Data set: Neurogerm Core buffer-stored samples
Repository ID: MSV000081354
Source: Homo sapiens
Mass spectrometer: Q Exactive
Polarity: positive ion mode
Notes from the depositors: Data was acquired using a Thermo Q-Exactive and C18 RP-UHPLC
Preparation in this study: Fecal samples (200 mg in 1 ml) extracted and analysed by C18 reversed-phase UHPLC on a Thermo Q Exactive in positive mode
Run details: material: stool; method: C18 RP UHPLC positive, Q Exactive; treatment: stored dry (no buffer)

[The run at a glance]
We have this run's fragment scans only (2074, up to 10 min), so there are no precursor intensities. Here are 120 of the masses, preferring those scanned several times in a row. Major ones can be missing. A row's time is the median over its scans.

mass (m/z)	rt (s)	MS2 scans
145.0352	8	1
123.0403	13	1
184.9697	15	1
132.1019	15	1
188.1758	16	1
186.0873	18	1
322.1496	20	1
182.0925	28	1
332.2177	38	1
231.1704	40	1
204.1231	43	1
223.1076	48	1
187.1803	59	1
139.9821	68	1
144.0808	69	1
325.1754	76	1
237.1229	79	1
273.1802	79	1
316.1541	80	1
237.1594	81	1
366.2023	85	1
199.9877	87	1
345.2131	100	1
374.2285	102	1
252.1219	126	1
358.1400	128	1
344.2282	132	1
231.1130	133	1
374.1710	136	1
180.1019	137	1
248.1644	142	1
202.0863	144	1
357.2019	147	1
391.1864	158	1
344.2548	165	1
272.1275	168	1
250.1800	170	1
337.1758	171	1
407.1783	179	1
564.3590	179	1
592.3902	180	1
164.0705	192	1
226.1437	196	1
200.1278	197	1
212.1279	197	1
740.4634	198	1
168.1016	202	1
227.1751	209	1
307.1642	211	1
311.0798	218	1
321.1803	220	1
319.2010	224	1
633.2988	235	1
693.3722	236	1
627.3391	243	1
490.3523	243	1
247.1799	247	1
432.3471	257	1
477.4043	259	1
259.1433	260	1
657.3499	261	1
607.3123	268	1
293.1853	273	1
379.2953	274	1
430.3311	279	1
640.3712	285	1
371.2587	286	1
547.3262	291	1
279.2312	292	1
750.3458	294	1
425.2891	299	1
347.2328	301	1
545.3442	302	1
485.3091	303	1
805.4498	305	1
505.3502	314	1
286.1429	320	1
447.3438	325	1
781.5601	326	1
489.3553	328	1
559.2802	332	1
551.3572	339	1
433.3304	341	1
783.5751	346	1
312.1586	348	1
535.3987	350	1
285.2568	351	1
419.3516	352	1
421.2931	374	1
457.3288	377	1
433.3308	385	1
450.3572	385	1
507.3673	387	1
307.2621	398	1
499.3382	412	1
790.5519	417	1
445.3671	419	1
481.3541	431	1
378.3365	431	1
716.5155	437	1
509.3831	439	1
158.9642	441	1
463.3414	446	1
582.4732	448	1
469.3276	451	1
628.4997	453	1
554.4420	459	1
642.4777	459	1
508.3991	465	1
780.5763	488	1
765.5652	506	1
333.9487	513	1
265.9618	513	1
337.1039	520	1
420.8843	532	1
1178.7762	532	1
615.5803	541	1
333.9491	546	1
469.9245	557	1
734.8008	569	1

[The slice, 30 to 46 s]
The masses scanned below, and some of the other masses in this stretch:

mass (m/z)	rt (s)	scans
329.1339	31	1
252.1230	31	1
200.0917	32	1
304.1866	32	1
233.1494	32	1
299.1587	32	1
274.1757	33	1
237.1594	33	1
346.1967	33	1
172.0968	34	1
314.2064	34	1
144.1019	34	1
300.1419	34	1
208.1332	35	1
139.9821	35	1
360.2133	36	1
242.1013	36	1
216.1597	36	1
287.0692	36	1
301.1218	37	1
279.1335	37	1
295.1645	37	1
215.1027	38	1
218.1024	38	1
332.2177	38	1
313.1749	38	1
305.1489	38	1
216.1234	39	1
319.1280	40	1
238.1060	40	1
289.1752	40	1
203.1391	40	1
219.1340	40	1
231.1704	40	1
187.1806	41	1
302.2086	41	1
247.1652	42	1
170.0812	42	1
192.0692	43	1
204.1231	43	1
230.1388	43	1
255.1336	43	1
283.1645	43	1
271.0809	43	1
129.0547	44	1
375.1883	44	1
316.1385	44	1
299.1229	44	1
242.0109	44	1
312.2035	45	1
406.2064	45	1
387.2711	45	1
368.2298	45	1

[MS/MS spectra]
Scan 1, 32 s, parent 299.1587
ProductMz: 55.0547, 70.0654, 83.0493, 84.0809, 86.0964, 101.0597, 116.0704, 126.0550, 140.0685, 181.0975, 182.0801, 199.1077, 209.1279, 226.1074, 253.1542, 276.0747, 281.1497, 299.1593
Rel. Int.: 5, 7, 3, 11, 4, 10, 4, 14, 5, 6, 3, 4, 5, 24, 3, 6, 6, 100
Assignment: Tentative composition C12H24N2NaO5+. Another ion of the same compound would help confirm this.
Peak assignments:
  55.0547 C4H7+
  70.0654 C4H8N+
  83.0493 C5H7O+
  84.0809 C5H10N+
  86.0964 C5H12N+
  101.0597 C5H9O2+
  116.0704 C5H10NO2+
  126.0550 C6H8NO2+
  140.0685 C5H11NNaO2+
  181.0975 C9H13N2O2+
  199.1077 C9H15N2O3+
  209.1279 C11H17N2O2+
  226.1074 C11H16NO4+
  299.1593 C12H24N2NaO5+ precursor

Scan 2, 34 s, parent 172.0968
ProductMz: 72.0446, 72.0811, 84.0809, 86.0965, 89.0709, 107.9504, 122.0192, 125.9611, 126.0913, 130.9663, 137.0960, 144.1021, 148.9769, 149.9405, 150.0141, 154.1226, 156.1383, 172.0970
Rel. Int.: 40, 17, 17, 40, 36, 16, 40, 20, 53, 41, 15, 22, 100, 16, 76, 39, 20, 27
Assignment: C8H14NO3+; most likely C8H13NO3 as [M+H]+. No structure assigned. Much of the strong signal is not assigned to this ion.

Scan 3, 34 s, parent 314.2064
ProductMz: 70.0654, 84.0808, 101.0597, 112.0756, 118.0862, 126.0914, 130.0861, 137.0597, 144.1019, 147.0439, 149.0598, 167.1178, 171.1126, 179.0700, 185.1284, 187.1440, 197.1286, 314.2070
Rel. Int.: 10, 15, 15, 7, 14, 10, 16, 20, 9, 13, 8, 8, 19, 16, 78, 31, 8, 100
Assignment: Tentative composition C15H28N3O4+. Another ion of the same compound would help confirm this.
Peak assignments:
  70.0654 C4H8N+
  84.0808 C5H10N+
  101.0597 C5H9O2+
  112.0756 C6H10NO+
  118.0862 C5H12NO2+
  126.0914 C7H12NO+
  130.0861 C6H12NO2+
  137.0597 C8H9O2+
  144.1019 C7H14NO2+
  147.0439 C9H7O2+
  149.0598 C9H9O2+
  167.1178 C9H15N2O+
  171.1126 C8H15N2O2+
  185.1284 C9H17N2O2+
  187.1440 C9H19N2O2+
  197.1286 C10H17N2O2+
  314.2070 C15H28N3O4+ precursor

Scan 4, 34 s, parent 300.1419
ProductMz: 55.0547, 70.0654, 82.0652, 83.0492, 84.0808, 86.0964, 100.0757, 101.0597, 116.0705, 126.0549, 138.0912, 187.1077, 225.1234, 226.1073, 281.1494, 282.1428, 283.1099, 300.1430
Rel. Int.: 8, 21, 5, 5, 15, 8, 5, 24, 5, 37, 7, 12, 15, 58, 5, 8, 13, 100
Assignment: By mass alone: 116.0705 C5H10NO2+, 101.0597 C5H9O2+, 100.0757 C5H10NO+, 86.0964 C5H12N+, 84.0808 C5H10N+, 83.0492 C5H7O+, 82.0652 C5H8N+, 70.0654 C4H8N+, 55.0547 C4H7+. No formula scored well. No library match.

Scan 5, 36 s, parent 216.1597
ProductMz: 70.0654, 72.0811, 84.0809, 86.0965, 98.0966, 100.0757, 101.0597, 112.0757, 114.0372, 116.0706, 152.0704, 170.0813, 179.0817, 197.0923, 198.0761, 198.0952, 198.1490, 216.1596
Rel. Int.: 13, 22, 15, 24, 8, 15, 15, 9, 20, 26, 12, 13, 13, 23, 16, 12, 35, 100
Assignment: C11H22NO3+; most likely C11H21NO3 as [M+H]+. No structure assigned.
Peak assignments:
  70.0654 C4H8N+
  72.0811 C4H10N+
  84.0809 C5H10N+
  86.0965 C5H12N+
  98.0966 C6H12N+
  100.0757 C5H10NO+
  101.0597 C5H9O2+
  112.0757 C6H10NO+
  116.0706 C5H10NO2+
  198.1490 C11H20NO2+ (loss of H2O)
  216.1596 C11H22NO3+ precursor

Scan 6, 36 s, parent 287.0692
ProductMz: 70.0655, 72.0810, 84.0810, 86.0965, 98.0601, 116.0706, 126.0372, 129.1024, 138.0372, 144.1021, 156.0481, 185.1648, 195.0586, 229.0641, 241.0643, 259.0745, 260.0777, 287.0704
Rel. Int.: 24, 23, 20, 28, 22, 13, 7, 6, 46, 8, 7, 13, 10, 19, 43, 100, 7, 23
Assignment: C11H15N2O5S+; most likely C11H14N2O5S as [M+H]+. No structure assigned.
Peak assignments:
  70.0655 C4H8N+
  72.0810 C4H10N+
  84.0810 C5H10N+
  86.0965 C5H12N+
  98.0601 C5H8NO+
  116.0706 C5H10NO2+
  126.0372 C6H8NS+
  138.0372 C7H8NS+
  156.0481 C7H10NOS+
  195.0586 C9H11N2OS+ (loss of C2H4O4)
  229.0641 C9H13N2O3S+ (loss of C2H2O2)
  241.0643 C10H13N2O3S+ (loss of CH2O2)
  259.0745 C10H15N2O4S+ (loss of CO)
  287.0704 C11H15N2O5S+ precursor

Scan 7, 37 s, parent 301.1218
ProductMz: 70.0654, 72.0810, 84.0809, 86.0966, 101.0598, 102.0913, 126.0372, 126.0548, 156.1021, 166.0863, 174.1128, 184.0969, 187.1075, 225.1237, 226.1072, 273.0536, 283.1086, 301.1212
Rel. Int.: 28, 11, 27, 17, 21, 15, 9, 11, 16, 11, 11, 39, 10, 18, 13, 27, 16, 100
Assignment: By mass alone: 174.1128 C8H16NO3+, 156.1021 C8H14NO2+, 102.0913 C5H12NO+, 101.0598 C5H9O2+, 86.0966 C5H12N+, 84.0809 C5H10N+, 72.0810 C4H10N+, 70.0654 C4H8N+. No formula scored well. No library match.

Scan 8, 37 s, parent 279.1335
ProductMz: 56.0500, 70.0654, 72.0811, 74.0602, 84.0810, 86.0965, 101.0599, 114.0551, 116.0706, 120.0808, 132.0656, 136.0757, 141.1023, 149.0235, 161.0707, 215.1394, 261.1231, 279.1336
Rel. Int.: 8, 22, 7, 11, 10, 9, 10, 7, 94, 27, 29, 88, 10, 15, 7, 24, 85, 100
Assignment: C14H19N2O4+; most likely C14H18N2O4 as [M+H]+. No structure assigned. Likely class: Carboxylic acids and derivatives.
Peak assignments:
  56.0500 C3H6N+
  70.0654 C4H8N+
  72.0811 C4H10N+
  74.0602 C3H8NO+
  84.0810 C5H10N+
  86.0965 C5H12N+
  101.0599 C5H9O2+
  114.0551 C5H8NO2+
  116.0706 C5H10NO2+
  120.0808 C8H10N+
  132.0656 C5H10NO3+
  136.0757 C8H10NO+
  141.1023 C7H13N2O+
  149.0235 C8H5O3+
  161.0707 C9H9N2O+
  261.1231 C14H17N2O3+ (loss of H2O)
  279.1336 C14H19N2O4+ precursor

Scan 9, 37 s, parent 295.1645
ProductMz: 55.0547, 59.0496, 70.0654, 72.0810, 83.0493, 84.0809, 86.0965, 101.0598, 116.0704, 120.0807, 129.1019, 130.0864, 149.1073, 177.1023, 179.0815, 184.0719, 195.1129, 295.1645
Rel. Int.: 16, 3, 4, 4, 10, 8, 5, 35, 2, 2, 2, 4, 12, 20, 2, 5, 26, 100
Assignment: Composition C15H23N2O4+; not identified further.
Peak assignments:
  55.0547 C4H7+
  59.0496 C3H7O+
  70.0654 C4H8N+
  72.0810 C4H10N+
  83.0493 C5H7O+
  84.0809 C5H10N+
  86.0965 C5H12N+
  101.0598 C5H9O2+
  116.0704 C5H10NO2+
  120.0807 C8H10N+
  129.1019 C6H13N2O+
  130.0864 C6H12NO2+
  149.1073 C9H13N2+
  177.1023 C10H13N2O+
  179.0815 C9H11N2O2+
  195.1129 C10H15N2O2+
  295.1645 C15H23N2O4+ precursor

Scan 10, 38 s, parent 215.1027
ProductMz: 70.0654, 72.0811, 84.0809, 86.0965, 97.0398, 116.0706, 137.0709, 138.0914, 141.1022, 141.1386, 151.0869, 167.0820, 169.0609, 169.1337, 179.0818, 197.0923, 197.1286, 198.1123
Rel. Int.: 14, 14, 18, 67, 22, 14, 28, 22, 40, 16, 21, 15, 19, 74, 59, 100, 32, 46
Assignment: C9H15N2O4+; most likely C9H14N2O4 as [M+H]+. No structure assigned.
Peak assignments:
  70.0654 C4H8N+
  72.0811 C4H10N+
  84.0809 C5H10N+
  86.0965 C5H12N+
  97.0398 C4H5N2O+
  116.0706 C5H10NO2+ (loss of C4H5NO2)
  137.0709 C7H9N2O+ (loss of C2H6O3)
  138.0914 C8H12NO+ (loss of CH3NO3)
  141.1022 C7H13N2O+ (loss of C2H2O3)
  151.0869 C8H11N2O+ (loss of CH2O2 + H2O)
  167.0820 C8H11N2O2+ (loss of CH4O2)
  169.0609 C7H9N2O3+ (loss of C2H6O)
  179.0818 C9H11N2O2+ (loss of 2 H2O)
  197.0923 C9H13N2O3+ (loss of H2O)
Structure candidates for C9H14N2O4 [M+H]+, most likely first:
  O=C(O)CCCC1OCC2NC(=O)NC21 (in silico) 0.09
  O=C1NC(O)C=CN1C1CCC(CO)O1 0.04
  O=C(O)CCC1(C2CC2)NC(O)NC1=O 0.03
  not listed 0.84

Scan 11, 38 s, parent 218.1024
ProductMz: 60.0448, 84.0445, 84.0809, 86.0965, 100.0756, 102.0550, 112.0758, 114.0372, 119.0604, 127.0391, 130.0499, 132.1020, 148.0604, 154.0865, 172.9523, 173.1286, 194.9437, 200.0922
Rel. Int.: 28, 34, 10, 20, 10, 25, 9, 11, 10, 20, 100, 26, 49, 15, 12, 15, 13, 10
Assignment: [M+H]+ of C9H15NO5; best candidate, uncertain: 2-(butanoylamino)pentanedioic acid, CCCC(=O)NC(CCC(=O)O)C(=O)O. Likely class: Carboxylic acids and derivatives.
Peak assignments:
  60.0448 C2H6NO+
  84.0445 C4H6NO+
  84.0809 C5H10N+
  86.0965 C5H12N+
  100.0756 C5H10NO+
  102.0550 C4H8NO2+
  112.0758 C6H10NO+
  127.0391 C6H7O3+ (loss of C3H9NO2)
  130.0499 C5H8NO3+ (loss of C4H8O2)
  132.1020 C6H14NO2+ (loss of C3H2O3)
  148.0604 C5H10NO4+ (loss of C4H6O)
  154.0865 C8H12NO2+ (loss of CH2O2 + H2O)
  200.0922 C9H14NO4+ (loss of H2O)
Structure candidates for C9H15NO5 [M+H]+, most likely first:
  2-(butanoylamino)pentanedioic acid, CCCC(=O)NC(CCC(=O)O)C(=O)O 0.64
  not listed 0.36

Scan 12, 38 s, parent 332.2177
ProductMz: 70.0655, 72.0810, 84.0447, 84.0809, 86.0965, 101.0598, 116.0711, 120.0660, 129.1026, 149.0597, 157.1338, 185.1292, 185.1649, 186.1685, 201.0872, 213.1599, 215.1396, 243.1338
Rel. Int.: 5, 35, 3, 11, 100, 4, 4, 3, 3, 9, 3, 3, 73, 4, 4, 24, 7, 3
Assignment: C15H30N3O5+; most likely C15H29N3O5 as [M+H]+. No structure assigned.
Peak assignments:
  70.0655 C4H8N+
  72.0810 C4H10N+
  84.0809 C5H10N+
  86.0965 C5H12N+
  149.0597 C9H9O2+
  185.1649 C10H21N2O+
  213.1599 C11H21N2O2+
  215.1396 C10H19N2O3+
Structure candidates for C15H29N3O5 [M+H]+, most likely first:
  Leu-Val-Thr, CC(C)CC(N)C(=O)NC(C(=O)NC(C(=O)O)C(C)O)C(C)C 0.09
  Ile-Val-Thr, CCC(C)C(N)C(=O)NC(C(=O)NC(C(=O)O)C(C)O)C(C)C 0.03
  not listed 0.88

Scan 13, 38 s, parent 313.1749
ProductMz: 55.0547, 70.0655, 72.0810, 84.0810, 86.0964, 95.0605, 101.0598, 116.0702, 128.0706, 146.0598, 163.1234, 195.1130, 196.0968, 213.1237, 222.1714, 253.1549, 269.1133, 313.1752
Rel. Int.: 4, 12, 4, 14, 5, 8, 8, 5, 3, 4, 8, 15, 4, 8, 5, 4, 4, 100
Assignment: C15H25N2O5+; most likely C15H24N2O5 as [M+H]+. No structure assigned.
Peak assignments:
  55.0547 C4H7+
  70.0655 C4H8N+
  72.0810 C4H10N+
  84.0810 C5H10N+
  86.0964 C5H12N+
  95.0605 C5H7N2+
  101.0598 C5H9O2+
  116.0702 C5H10NO2+
  128.0706 C6H10NO2+
  146.0598 C9H8NO+
  163.1234 C10H15N2+
  195.1130 C10H15N2O2+
  196.0968 C10H14NO3+
  213.1237 C10H17N2O3+
  253.1549 C13H21N2O3+ (loss of C2H4O2)
  269.1133 C12H17N2O5+ (loss of C3H8)
  313.1752 C15H25N2O5+ precursor

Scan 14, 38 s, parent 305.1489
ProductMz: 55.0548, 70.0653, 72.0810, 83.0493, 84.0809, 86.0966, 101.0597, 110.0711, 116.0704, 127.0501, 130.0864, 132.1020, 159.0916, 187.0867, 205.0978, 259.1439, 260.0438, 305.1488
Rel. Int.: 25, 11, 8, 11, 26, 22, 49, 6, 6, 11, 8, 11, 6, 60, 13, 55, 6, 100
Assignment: Tentative composition C16H21N2O4+.
Peak assignments:
  55.0548 C4H7+
  70.0653 C4H8N+
  72.0810 C4H10N+
  83.0493 C5H7O+
  84.0809 C5H10N+
  86.0966 C5H12N+
  101.0597 C5H9O2+
  116.0704 C5H10NO2+
  127.0501 C5H7N2O2+
  130.0864 C6H12NO2+
  132.1020 C6H14NO2+
  159.0916 C10H11N2+
  187.0867 C11H11N2O+
  205.0978 C11H13N2O2+
  259.1439 C15H19N2O2+ (loss of CH2O2)
  305.1488 C16H21N2O4+ precursor

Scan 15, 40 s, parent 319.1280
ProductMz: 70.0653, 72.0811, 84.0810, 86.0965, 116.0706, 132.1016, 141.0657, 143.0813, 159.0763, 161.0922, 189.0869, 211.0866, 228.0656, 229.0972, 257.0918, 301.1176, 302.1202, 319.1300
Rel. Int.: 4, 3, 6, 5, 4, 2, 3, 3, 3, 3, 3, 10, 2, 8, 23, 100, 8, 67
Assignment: Tentative composition C16H19N2O5+. The call may need more than this one scan.
Peak assignments:
  70.0653 C4H8N+
  84.0810 C5H10N+
  86.0965 C5H12N+
  116.0706 C5H10NO2+
  211.0866 C13H11N2O+
  229.0972 C13H13N2O2+ (loss of C3H6O3)
  257.0918 C14H13N2O3+ (loss of C2H6O2)
  301.1176 C16H17N2O4+ (loss of H2O)
  319.1300 C16H19N2O5+ precursor

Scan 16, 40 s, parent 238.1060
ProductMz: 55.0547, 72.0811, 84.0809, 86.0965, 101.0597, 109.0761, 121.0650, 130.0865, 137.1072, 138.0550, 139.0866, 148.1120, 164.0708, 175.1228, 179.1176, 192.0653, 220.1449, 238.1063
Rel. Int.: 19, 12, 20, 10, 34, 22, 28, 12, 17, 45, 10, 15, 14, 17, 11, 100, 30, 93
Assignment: C12H16NO4+; most likely C12H15NO4 as [M+H]+. No structure assigned. This scan alone may not settle the call.
Peak assignments:
  55.0547 C4H7+
  72.0811 C4H10N+
  84.0809 C5H10N+
  86.0965 C5H12N+
  101.0597 C5H9O2+
  121.0650 C8H9O+
  130.0865 C6H12NO2+
  138.0550 C7H8NO2+
  148.1120 C10H14N+ (loss of C2H2O4)
  164.0708 C9H10NO2+ (loss of C3H6O2)
  192.0653 C10H10NO3+ (loss of C2H6O)
  238.1063 C12H16NO4+ precursor

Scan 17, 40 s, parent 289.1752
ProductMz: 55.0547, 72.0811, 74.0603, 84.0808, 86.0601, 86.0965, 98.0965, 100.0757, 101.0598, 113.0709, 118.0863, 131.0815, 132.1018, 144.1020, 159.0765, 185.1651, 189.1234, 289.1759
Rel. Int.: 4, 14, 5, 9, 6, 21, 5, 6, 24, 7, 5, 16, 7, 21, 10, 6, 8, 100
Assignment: Composition C13H25N2O5+; not identified further.
Peak assignments:
  55.0547 C4H7+
  72.0811 C4H10N+
  74.0603 C3H8NO+
  84.0808 C5H10N+
  86.0601 C4H8NO+
  86.0965 C5H12N+
  98.0965 C6H12N+
  100.0757 C5H10NO+
  101.0598 C5H9O2+
  113.0709 C5H9N2O+
  118.0863 C5H12NO2+
  131.0815 C5H11N2O2+
  132.1018 C6H14NO2+
  144.1020 C7H14NO2+
  159.0765 C6H11N2O3+
  185.1651 C10H21N2O+
  189.1234 C8H17N2O3+
  289.1759 C13H25N2O5+ precursor

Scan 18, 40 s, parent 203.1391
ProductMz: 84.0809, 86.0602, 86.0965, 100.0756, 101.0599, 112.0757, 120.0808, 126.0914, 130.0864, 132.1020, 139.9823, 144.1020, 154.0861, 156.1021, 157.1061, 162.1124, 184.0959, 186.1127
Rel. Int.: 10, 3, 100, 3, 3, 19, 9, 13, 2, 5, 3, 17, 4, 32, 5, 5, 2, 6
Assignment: Composition C9H19N2O3+; not identified further.
Peak assignments:
  84.0809 C5H10N+
  86.0965 C5H12N+
  112.0757 C6H10NO+ (loss of C3H9NO2)
  120.0808 C8H10N+
  126.0914 C7H12NO+ (loss of C2H7NO2)
  132.1020 C6H14NO2+ (loss of C3H5NO)
  144.1020 C7H14NO2+ (loss of C2H5NO)
  154.0861 C8H12NO2+
  156.1021 C8H14NO2+ (loss of CH5NO)
  162.1124 C7H16NO3+ (loss of C2H3N)
  186.1127 C9H16NO3+ (loss of NH3)

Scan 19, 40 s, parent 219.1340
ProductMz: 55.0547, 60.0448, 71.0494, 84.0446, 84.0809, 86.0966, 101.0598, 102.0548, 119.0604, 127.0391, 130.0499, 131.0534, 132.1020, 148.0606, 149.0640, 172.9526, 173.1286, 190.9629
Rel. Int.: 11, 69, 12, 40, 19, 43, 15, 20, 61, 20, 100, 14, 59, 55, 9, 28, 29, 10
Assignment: C9H19N2O4+; most likely C9H18N2O4 as [M+H]+. No structure assigned. Likely class: Carboxylic acids and derivatives.
Peak assignments:
  55.0547 C4H7+
  60.0448 C2H6NO+
  71.0494 C4H7O+
  84.0446 C4H6NO+
  84.0809 C5H10N+
  86.0966 C5H12N+
  101.0598 C5H9O2+
  102.0548 C4H8NO2+
  119.0604 C7H7N2+
  127.0391 C6H7O3+
  130.0499 C5H8NO3+ (loss of C4H11NO)
  132.1020 C6H14NO2+ (loss of C3H5NO2)
  148.0606 C5H10NO4+ (loss of C4H9N)
  173.1286 C8H17N2O2+ (loss of CH2O2)
Structure candidates for C9H18N2O4 [M+H]+, most likely first:
  Ser-Ile, CCC(C)C(NC(=O)C(N)CO)C(=O)O 0.05
  Serylleucine, CC(C)CC(NC(=O)C(N)CO)C(=O)O 0.05
  not listed 0.90

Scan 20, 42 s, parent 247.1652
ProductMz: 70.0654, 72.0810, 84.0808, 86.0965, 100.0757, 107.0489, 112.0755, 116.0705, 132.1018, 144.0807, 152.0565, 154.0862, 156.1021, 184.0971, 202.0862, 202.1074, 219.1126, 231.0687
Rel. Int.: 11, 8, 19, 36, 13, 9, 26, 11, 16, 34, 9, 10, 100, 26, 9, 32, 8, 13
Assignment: Composition C11H23N2O4+; not identified further.
Peak assignments:
  70.0654 C4H8N+
  72.0810 C4H10N+
  84.0808 C5H10N+
  86.0965 C5H12N+
  100.0757 C5H10NO+
  107.0489 C7H7O+
  112.0755 C6H10NO+
  116.0705 C5H10NO2+
  132.1018 C6H14NO2+
  144.0807 C10H10N+
  154.0862 C8H12NO2+
  156.1021 C8H14NO2+ (loss of C3H9NO2)
  184.0971 C9H14NO3+
  202.1074 C9H16NO4+ (loss of C2H7N)

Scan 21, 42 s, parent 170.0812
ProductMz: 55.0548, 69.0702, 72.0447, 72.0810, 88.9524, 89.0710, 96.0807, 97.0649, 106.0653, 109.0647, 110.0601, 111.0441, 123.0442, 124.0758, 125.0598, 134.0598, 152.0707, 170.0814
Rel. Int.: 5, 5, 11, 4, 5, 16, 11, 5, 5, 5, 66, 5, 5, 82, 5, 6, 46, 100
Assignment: C8H12NO3+; most likely C8H11NO3 as [M+H]+. No structure assigned.
Peak assignments:
  55.0548 C4H7+
  69.0702 C5H9+
  72.0447 C3H6NO+ (loss of C5H6O2)
  72.0810 C4H10N+ (loss of C4H2O3)
  96.0807 C6H10N+ (loss of C2H2O3)
  97.0649 C6H9O+ (loss of C2H3NO2)
  106.0653 C7H8N+ (loss of CH2O2 + H2O)
  109.0647 C7H9O+ (loss of CH3NO2)
  110.0601 C6H8NO+ (loss of C2H4O2)
  111.0441 C6H7O2+ (loss of C2H5NO)
  123.0442 C7H7O2+ (loss of CH5NO)
  124.0758 C7H10NO+ (loss of CH2O2)
  125.0598 C7H9O2+ (loss of CH3NO)
  134.0598 C8H8NO+ (loss of 2 H2O)
  152.0707 C8H10NO2+ (loss of H2O)
  170.0814 C8H12NO3+ precursor

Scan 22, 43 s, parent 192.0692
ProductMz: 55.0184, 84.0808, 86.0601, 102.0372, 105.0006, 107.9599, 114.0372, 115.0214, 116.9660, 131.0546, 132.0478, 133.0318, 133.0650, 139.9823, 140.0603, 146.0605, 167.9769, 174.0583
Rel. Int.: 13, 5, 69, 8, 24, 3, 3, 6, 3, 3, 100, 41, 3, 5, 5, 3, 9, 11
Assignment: Likely 3-(2-acetamidoethylsulfanyl)propanoic acid, CC(=O)NCCSCCC(=O)O (C7H13NO3S, [M+H]+). Likely class: Carboxylic acids and derivatives.
Peak assignments:
  55.0184 C3H3O+
  84.0808 C5H10N+
  86.0601 C4H8NO+ from *CCNC(C)=O
  102.0372 C4H8NS+ (loss of C3H6O3)
  105.0006 C3H5O2S+ (loss of C4H9NO)
  115.0214 C5H7OS+ (loss of C2H7NO2)
  132.0478 C5H10NOS+ from *CSCCNC(C)=O
  133.0318 C5H9O2S+ from *CCSCCC(=O)O
  174.0583 C7H12NO2S+ (loss of H2O)
Structure candidates for C7H13NO3S [M+H]+, most likely first:
  3-(2-acetamidoethylsulfanyl)propanoic acid, CC(=O)NCCSCCC(=O)O 0.72
  not listed 0.28

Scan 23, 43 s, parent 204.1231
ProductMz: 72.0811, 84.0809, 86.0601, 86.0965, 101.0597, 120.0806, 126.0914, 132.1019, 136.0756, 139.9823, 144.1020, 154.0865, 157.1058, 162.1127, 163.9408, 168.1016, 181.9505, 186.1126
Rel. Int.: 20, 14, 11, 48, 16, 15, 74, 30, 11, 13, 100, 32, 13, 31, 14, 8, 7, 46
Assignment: Composition C9H18NO4+; not identified further.
Peak assignments:
  72.0811 C4H10N+
  84.0809 C5H10N+
  86.0601 C4H8NO+
  86.0965 C5H12N+
  101.0597 C5H9O2+
  120.0806 C8H10N+
  126.0914 C7H12NO+ (loss of C2H6O3)
  132.1019 C6H14NO2+ (loss of C3H4O2)
  136.0756 C8H10NO+
  144.1020 C7H14NO2+ (loss of C2H4O2)
  154.0865 C8H12NO2+
  162.1127 C7H16NO3+ (loss of C2H2O)
  168.1016 C9H14NO2+ (loss of 2 H2O)
  186.1126 C9H16NO3+ (loss of H2O)

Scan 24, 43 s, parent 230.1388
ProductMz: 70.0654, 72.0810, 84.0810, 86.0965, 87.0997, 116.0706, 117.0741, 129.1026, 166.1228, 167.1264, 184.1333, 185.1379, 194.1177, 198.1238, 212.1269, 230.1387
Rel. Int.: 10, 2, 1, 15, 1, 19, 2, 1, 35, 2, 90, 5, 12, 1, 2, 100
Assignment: C11H20NO4+; most likely C11H19NO4 as [M+H]+. No structure assigned. Likely class: Carboxylic acids and derivatives.
Peak assignments:
  70.0654 C4H8N+
  86.0965 C5H12N+
  116.0706 C5H10NO2+
  166.1228 C10H16NO+ (loss of CH2O2 + H2O)
  184.1333 C10H18NO2+ (loss of CH2O2)
  194.1177 C11H16NO2+ (loss of 2 H2O)
  230.1387 C11H20NO4+ precursor

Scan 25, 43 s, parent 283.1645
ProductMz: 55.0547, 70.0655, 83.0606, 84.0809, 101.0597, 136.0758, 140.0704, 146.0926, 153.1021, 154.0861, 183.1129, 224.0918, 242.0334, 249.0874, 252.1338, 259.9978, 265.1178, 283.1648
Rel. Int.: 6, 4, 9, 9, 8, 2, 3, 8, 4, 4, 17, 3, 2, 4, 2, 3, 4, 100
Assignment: Tentative composition C14H23N2O4+.
Peak assignments:
  55.0547 C4H7+
  70.0655 C4H8N+
  83.0606 C4H7N2+
  84.0809 C5H10N+
  101.0597 C5H9O2+
  136.0758 C8H10NO+
  140.0704 C7H10NO2+
  153.1021 C8H13N2O+
  154.0861 C8H12NO2+
  183.1129 C9H15N2O2+
  224.0918 C11H14NO4+ (loss of C3H9N)
  283.1648 C14H23N2O4+ precursor

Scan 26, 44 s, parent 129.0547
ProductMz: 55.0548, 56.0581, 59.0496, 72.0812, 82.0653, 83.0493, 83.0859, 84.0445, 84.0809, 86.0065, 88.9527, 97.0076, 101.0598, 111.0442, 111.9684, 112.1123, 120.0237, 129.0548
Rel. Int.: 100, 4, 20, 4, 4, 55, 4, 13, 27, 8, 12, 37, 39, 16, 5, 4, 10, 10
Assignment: Losses from the precursor: H2O to 111.0442, CO to 101.0598, CH2O2 to 83.0493, C2H2O3 to 55.0548. By mass alone: 111.0442 C6H7O2+, 101.0598 C5H9O2+, 84.0445 C4H6NO+, 83.0493 C5H7O+, 59.0496 C3H7O+, 55.0548 C4H7+. No formula scored well. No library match.

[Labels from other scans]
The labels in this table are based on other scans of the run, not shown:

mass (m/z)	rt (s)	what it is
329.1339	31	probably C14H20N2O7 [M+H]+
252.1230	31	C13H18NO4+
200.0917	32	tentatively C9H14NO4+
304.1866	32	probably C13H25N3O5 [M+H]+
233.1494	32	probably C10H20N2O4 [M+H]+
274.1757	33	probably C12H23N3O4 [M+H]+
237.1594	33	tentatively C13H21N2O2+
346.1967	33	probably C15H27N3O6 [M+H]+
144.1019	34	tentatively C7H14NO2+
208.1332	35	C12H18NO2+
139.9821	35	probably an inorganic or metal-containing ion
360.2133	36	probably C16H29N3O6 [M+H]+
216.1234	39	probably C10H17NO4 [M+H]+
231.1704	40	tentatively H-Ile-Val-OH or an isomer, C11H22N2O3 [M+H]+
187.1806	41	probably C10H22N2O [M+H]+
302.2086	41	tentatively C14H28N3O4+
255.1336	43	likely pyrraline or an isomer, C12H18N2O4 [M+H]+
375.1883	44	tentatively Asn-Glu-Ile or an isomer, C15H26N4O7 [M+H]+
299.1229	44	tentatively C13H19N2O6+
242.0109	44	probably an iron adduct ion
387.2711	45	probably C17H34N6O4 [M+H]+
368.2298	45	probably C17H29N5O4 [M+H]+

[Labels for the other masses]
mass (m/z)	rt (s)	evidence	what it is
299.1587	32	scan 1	tentatively C12H24N2NaO5+
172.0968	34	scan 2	probably C8H13NO3 [M+H]+ (the spectrum may be mixed)
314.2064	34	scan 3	tentatively C15H28N3O4+
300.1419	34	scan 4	unlabelled
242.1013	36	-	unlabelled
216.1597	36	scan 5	probably C11H21NO3 [M+H]+
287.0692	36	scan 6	probably C11H14N2O5S [M+H]+
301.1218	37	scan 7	unlabelled
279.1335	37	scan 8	probably C14H18N2O4 [M+H]+
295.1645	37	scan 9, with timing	probably [M+H-H2O]+ of the molecule that gives 313.1749 (C15H24N2O5)
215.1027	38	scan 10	probably C9H14N2O4 [M+H]+
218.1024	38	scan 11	tentatively 2-(butanoylamino)pentanedioic acid, C9H15NO5 [M+H]+
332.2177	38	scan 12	probably C15H29N3O5 [M+H]+
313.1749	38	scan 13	probably C15H24N2O5 [M+H]+
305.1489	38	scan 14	tentatively C16H21N2O4+
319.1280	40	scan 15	tentatively C16H19N2O5+
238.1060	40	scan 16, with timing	probably C12H15NO4 [M+H]+, though it may just be [M+Na]+ of the molecule that gives 216.1234 (C10H17NO4)
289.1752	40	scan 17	C13H25N2O5+
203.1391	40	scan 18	C9H19N2O3+
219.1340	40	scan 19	probably C9H18N2O4 [M+H]+
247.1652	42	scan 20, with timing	probably [M+NH4]+ of the molecule that gives 230.1388 (C11H19NO4)
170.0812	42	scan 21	probably C8H11NO3 [M+H]+
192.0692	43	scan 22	likely 3-(2-acetamidoethylsulfanyl)propanoic acid, C7H13NO3S [M+H]+
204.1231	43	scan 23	C9H18NO4+
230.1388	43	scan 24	probably C11H19NO4 [M+H]+
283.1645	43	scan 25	tentatively C14H23N2O4+
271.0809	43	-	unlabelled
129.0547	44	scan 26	unlabelled
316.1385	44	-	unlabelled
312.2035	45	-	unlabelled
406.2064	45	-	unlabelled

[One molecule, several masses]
- At 38 s, 2 masses probably come from one molecule, C15H24N2O5: 313.1749 [M+H]+ and 295.1645 [M+H-H2O]+.
- At 43 s, 2 masses probably come from one molecule, C11H19NO4: 230.1388 [M+H]+ and 247.1652 [M+NH4]+.